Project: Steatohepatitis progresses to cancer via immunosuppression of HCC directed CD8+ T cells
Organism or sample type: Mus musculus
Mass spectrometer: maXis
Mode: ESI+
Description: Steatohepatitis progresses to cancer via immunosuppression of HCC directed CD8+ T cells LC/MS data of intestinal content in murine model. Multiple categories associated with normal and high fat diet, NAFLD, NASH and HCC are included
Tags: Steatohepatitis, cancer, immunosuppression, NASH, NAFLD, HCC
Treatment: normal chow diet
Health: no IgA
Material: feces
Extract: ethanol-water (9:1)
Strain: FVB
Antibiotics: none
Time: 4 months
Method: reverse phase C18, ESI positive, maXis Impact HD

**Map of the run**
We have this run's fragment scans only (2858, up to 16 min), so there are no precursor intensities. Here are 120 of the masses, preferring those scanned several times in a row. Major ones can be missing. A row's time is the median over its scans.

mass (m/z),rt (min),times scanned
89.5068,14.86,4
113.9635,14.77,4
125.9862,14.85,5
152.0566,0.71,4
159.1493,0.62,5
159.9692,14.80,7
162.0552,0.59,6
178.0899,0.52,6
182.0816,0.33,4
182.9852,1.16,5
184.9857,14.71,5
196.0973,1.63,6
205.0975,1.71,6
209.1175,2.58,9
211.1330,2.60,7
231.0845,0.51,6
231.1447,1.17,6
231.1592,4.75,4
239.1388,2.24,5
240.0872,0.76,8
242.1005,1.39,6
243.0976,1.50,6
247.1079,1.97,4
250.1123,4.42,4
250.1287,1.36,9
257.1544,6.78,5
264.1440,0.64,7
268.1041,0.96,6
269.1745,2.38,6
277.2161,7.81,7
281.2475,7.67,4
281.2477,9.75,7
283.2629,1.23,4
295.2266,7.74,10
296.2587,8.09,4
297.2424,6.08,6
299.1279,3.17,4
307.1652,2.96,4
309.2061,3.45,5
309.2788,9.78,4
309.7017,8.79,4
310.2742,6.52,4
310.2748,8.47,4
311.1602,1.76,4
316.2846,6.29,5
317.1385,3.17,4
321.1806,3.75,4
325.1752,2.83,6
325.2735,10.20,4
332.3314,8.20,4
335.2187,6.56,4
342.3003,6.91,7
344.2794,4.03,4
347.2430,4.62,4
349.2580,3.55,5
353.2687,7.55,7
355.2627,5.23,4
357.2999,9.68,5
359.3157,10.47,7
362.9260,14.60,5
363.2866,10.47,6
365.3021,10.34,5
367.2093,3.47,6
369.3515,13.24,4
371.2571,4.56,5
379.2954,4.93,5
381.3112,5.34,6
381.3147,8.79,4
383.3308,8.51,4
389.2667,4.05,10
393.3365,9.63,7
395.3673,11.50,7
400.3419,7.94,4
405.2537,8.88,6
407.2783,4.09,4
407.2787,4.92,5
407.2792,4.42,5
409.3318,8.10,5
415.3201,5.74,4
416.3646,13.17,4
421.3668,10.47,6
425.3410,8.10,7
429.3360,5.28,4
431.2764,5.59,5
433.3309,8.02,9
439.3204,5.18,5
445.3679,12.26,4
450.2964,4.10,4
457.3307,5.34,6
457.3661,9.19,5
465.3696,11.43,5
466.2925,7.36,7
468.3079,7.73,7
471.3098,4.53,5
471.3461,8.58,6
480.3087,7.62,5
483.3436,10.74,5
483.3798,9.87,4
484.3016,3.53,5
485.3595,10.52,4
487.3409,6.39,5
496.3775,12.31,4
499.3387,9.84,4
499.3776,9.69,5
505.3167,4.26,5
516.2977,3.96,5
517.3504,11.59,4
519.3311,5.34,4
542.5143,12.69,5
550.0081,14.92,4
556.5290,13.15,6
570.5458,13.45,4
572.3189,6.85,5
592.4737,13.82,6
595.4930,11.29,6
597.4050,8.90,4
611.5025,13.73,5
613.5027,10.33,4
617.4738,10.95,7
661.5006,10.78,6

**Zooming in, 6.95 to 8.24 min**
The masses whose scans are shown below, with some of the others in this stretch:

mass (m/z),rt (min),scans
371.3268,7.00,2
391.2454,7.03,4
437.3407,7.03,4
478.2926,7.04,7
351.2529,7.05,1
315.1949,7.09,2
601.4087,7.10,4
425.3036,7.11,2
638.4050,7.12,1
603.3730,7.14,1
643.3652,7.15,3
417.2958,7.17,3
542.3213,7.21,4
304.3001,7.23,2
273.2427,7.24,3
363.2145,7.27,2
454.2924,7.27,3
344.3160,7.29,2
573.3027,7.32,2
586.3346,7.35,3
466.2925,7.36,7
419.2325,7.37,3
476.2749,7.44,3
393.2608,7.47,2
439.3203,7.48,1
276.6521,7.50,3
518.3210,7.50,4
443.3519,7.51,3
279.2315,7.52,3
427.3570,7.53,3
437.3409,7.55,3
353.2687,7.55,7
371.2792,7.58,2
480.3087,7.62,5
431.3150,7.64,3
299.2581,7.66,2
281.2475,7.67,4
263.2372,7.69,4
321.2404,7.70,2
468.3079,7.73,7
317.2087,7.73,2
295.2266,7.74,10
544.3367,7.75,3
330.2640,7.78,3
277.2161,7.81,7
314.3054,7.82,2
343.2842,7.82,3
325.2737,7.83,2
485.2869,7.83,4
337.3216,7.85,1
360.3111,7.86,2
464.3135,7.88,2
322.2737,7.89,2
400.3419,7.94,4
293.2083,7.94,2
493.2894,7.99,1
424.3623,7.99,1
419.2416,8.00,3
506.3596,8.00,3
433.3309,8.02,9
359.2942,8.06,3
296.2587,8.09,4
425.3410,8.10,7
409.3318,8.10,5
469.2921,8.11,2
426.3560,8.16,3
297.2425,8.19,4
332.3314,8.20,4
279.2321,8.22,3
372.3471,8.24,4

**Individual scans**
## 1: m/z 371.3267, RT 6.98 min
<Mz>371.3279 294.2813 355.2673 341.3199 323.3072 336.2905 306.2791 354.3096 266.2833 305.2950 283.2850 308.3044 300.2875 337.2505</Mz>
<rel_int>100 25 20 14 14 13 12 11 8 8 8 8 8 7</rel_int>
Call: Tentative composition C21H43N2O3+. A better scan would help confirm this.

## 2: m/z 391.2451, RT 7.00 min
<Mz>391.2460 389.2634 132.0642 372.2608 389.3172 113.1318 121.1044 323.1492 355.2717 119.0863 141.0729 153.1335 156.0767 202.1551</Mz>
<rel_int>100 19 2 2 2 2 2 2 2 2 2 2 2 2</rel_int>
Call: Small ions: 156.0767 C6H10N3O2+, 113.1318 C8H17+.

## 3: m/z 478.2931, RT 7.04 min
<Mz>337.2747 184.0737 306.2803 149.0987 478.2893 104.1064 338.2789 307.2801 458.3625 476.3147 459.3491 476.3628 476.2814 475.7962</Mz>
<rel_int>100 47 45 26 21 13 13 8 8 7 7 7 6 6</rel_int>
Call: Ion formula C23H45NO7P+; adduct and structure open. Estimated probability 0.99.

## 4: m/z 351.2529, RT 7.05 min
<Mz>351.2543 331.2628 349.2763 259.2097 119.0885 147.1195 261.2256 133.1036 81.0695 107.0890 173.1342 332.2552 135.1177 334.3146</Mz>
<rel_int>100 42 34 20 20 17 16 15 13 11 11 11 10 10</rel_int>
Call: Assigned ions: 135.1177 C10H15+, 81.0695 C6H9+. Tentative composition C21H35O4+. Some main peaks are unassigned, so the spectrum may be mixed.

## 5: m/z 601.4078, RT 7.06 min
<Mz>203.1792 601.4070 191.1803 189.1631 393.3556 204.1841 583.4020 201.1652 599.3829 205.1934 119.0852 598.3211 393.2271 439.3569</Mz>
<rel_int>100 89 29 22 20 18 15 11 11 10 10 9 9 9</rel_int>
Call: Tentative composition C36H57O7+. A better scan would help confirm this. Estimated probability 0.83.

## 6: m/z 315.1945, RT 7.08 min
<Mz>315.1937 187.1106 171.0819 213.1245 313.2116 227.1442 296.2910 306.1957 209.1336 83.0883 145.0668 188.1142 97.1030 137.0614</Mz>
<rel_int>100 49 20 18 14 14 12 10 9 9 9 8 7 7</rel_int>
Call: Tentative composition C20H27O3+.

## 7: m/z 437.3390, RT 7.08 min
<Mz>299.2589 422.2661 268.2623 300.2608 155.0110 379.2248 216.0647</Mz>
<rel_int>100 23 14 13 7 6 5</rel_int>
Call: Ranked ion formulas (unconfirmed): C23H50O5P+, score 0.13.

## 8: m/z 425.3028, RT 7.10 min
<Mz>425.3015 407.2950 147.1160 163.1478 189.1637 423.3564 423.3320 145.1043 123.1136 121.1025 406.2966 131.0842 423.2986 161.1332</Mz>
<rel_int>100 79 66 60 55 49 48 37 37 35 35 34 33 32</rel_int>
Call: Small ions: 163.1478 C12H19+, 161.1332 C12H17+.

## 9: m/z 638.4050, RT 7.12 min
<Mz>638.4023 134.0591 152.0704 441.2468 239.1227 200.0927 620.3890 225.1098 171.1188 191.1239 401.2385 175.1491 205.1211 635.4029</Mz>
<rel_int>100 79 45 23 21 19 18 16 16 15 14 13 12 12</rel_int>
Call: Small ions: 152.0704 C8H10NO2+.

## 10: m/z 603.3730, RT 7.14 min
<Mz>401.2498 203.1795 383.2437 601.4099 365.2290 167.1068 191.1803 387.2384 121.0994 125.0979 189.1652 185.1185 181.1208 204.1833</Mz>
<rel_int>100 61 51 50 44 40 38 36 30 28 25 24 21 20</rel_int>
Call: Not annotated.

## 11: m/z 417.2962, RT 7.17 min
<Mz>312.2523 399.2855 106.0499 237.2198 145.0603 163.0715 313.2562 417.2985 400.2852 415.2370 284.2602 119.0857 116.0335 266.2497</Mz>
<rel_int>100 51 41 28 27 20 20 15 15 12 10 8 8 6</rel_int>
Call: Assigned product ions: 399.2855 C21H39N2O5+, 312.2523 C18H34NO3+, 106.0499 C3H8NO3+. C21H41N2O6+; most likely C21H40N2O6 as [M+H]+. No structure assigned. Estimated probability 0.96. Likely class: Carboxylic acids and derivatives.
Chance of each structure for C21H40N2O6 [M+H]+:
0.20 CCCCCCCCCCCCCC(O)CC(=O)NCC(=O)NC(CO)C(=O)O (in silico)
0.04 CC(C)CCCCCCCCCCC(O)CC(=O)NCC(=O)NC(CO)C(=O)O (in silico)
0.76 other

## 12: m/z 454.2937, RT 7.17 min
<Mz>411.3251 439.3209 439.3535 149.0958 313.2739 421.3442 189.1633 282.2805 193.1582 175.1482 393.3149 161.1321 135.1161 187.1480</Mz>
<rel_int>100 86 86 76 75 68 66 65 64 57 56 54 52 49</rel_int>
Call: Fragments are those of a lysophosphatidylethanolamine. Mass fits LPE 16:0, C21H44NO7P, as [M+H]+.

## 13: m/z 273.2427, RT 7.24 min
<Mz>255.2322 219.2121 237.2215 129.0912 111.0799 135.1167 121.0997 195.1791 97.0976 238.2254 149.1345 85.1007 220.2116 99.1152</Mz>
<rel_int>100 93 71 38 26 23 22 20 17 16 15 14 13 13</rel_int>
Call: Peaks explained: 255.2322 C16H31O2+, 237.2215 C16H29O+, 135.1167 C10H15+, 129.0912 C7H13O2+, 111.0799 C7H11O+, 85.1007 C6H13+. Ion formula C16H33O3+; adduct and structure open. Estimated probability 1.00.
Chance of each structure for C16H32O3 [M+H]+:
0.14 3-Hydroxyhexadecanoic acid, CCCCCCCCCCCCCC(O)CC(=O)O
0.03 10-hydroxypalmitic acid, CCCCCCC(O)CCCCCCCCC(=O)O
0.83 other

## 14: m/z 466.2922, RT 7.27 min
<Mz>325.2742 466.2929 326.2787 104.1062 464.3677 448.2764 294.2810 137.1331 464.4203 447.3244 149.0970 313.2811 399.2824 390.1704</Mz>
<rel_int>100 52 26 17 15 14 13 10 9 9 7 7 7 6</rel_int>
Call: Ion formula C22H45NO7P+; adduct and structure open. Estimated probability 0.99. Likely class: Glycerophospholipids.

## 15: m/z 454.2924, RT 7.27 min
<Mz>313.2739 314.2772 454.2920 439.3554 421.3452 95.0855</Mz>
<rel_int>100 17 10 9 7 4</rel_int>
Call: Assigned ions: 313.2739 C19H37O3+, 95.0855 C7H11+. LPE 16:0, C21H44NO7P, [M+H]+; lysophosphatidylethanolamine by its class-specific fragments. The spectrum gives chain length, not branching or attachment site.

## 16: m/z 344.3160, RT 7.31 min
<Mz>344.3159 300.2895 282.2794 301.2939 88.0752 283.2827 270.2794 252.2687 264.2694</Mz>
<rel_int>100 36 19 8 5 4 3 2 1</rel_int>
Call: C20H42NO3+; most likely C20H41NO3 as [M+H]+. No structure assigned. Estimated probability 0.74.
Chance of each structure for C20H41NO3 [M+H]+:
0.10 4-(hydroxymethyl)-2-methyl-6-tetradecyl-1,3-oxazinan-5-ol, CCCCCCCCCCCCCCC1OC(C)NC(CO)C1O
0.90 other

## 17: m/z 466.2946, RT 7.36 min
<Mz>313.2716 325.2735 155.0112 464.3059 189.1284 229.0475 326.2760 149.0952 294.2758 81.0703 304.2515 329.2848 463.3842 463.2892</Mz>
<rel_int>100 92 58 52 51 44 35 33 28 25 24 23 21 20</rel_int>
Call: LPE 17:1, C22H44NO7P, [M+H]+; lysophosphatidylethanolamine by its class-specific fragments. The chain is known only by its carbons and double bonds.

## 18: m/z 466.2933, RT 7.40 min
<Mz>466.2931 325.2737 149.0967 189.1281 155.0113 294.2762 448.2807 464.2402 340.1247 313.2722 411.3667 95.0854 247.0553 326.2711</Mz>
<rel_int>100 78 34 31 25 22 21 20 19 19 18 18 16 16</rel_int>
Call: Assigned ions: 325.2737 C20H37O3+, 189.1281 C13H17O+, 155.0113 C3H8O5P+, 149.0967 C10H13O+. lysophosphatidylethanolamine; LPE 17:1; C22H44NO7P; [M+H]+.

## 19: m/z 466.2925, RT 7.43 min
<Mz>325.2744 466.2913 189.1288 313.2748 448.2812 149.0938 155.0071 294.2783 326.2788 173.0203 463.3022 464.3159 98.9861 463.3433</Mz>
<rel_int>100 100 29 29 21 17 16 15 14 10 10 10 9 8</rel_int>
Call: Ion formula C22H45NO7P+; adduct and structure open. Estimated probability 1.00.

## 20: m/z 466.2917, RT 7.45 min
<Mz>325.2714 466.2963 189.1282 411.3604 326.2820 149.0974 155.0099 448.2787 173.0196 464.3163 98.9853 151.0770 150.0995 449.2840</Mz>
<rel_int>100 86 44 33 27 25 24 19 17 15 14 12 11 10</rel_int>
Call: Precursor ion composition C22H45NO7P+; no structure assigned.

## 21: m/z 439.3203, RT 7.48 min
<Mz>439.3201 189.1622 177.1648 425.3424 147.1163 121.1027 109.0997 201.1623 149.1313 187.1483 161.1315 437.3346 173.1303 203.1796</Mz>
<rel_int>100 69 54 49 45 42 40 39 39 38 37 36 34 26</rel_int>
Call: Ion formula C29H43O3+; adduct and structure open.

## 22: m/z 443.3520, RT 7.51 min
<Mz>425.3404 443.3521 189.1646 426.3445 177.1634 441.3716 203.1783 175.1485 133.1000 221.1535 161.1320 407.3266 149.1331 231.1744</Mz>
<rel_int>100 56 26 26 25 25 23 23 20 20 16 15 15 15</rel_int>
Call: Ion formula C29H47O3+; adduct and structure open. Estimated probability 1.00.

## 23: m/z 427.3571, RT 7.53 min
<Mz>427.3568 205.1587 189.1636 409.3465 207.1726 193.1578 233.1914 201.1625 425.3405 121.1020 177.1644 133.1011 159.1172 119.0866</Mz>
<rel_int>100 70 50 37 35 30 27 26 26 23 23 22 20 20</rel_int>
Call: Ion formula C29H47O2+; adduct and structure open. Estimated probability 1.00.

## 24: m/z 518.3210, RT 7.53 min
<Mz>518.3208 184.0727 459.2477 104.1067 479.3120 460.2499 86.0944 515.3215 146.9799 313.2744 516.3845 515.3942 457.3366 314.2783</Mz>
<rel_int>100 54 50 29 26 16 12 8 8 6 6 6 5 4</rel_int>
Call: Ion formula C24H50NNaO7P+; adduct and structure open. Estimated probability 1.00. Likely class: Glycerophospholipids.

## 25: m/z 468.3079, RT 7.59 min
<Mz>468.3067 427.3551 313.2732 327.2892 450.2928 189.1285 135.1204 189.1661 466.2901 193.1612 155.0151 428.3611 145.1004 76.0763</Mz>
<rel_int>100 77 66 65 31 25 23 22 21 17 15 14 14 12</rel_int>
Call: Lipid: LPE 17:0 (C22H46NO7P, [M+H]+). The spectrum gives chain length, not branching or attachment site.

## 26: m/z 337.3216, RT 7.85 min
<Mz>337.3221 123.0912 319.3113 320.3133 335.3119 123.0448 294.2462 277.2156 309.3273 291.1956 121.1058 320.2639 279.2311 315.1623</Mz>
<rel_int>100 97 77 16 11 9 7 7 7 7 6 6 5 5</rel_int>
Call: Fragment formulas: 319.3113 C21H39N2+, 309.3273 C20H41N2+, 123.0912 C7H11N2+. Ion formula C21H41N2O+; adduct and structure open. Estimated probability 0.93.

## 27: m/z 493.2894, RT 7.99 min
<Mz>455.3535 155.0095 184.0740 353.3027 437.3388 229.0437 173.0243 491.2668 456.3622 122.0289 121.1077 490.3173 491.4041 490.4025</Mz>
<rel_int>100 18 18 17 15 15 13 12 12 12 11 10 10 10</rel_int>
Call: Ion formula C22H47NaO8P+; adduct and structure open. Another ion of the same compound would help confirm this. Some main peaks are unassigned, so the spectrum may be mixed.

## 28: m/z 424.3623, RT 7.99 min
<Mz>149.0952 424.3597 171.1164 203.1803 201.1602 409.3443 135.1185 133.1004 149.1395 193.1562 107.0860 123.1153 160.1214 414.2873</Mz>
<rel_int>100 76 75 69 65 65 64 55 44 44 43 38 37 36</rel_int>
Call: Small ions: 171.1164 C13H15+, 149.1395 C5H17N4O+, 107.0860 C8H11+.

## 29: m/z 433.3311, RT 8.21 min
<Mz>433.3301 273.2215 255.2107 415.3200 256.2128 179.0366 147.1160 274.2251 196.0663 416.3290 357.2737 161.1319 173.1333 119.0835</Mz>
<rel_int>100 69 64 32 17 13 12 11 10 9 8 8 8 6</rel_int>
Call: C27H45O4+; most likely C27H44O4 as [M+H]+. No structure assigned. Estimated probability 0.93.

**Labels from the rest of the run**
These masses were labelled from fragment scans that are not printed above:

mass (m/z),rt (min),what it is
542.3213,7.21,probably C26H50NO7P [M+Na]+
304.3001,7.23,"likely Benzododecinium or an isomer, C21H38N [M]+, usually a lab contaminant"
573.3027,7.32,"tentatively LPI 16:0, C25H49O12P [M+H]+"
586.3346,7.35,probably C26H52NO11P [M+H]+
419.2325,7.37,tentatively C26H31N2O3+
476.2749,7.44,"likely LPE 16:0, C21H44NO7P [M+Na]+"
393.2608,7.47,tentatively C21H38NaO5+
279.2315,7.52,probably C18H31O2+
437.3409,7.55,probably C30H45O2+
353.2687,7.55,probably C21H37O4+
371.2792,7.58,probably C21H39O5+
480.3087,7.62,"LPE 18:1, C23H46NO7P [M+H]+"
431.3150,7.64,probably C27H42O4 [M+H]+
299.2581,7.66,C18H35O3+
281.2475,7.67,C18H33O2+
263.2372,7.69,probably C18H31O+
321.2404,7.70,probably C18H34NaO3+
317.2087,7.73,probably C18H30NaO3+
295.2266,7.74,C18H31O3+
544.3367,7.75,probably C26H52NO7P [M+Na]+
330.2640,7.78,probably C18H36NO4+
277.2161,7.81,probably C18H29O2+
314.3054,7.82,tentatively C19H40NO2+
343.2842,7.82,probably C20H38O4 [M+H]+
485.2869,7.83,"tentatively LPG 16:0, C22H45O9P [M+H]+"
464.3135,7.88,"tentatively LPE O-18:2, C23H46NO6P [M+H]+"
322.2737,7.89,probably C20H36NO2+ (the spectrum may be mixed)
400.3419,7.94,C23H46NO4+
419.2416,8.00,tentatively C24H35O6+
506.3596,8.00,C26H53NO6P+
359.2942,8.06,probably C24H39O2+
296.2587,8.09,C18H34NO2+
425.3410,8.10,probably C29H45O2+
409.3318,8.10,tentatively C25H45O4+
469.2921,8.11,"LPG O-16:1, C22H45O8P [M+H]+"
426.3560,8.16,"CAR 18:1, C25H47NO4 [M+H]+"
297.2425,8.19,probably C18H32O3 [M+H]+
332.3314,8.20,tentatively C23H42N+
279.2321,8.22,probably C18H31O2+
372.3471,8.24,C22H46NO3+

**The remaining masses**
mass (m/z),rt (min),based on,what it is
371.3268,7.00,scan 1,tentatively C21H43N2O3+
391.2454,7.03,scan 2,unassigned
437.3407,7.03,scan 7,unassigned
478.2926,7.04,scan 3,C23H45NO7P+
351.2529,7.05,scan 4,tentatively C21H35O4+ (the spectrum may be mixed)
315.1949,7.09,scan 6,tentatively C20H27O3+
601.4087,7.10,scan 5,tentatively C36H57O7+
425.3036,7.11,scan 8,unassigned
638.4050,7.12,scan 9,unassigned
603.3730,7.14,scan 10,unassigned
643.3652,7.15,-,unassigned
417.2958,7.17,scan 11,probably C21H40N2O6 [M+H]+
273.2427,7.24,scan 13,C16H33O3+
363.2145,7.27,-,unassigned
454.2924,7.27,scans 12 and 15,"LPE 16:0, C21H44NO7P [M+H]+"
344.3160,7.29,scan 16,probably C20H41NO3 [M+H]+
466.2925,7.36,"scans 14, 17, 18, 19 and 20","LPE 17:1, C22H44NO7P [M+H]+"
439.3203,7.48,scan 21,probably C29H43O3+
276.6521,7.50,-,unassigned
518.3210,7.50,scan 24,C24H50NNaO7P+
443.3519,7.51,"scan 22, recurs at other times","C29H47O3+ (perhaps background, or a peak's tail)"
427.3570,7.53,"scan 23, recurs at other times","C29H47O2+ (perhaps background, or a peak's tail)"
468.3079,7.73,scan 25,"LPE 17:0, C22H46NO7P [M+H]+"
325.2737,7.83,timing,probably [M+H-H2O]+ of the molecule that gives 343.2842 (C20H38O4)
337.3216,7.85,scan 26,C21H41N2O+
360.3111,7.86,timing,probably [M+NH4]+ of the molecule that gives 343.2842 (C20H38O4)
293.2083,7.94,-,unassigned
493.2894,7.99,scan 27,probably C22H47NaO8P+ (the spectrum may be mixed)
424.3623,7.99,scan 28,unassigned
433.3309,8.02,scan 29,probably C27H44O4 [M+H]+

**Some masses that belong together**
- At 7.82 min, 3 masses probably come from one molecule, C20H38O4: 343.2842 [M+H]+, 360.3111 [M+NH4]+ and 325.2737 [M+H-H2O]+.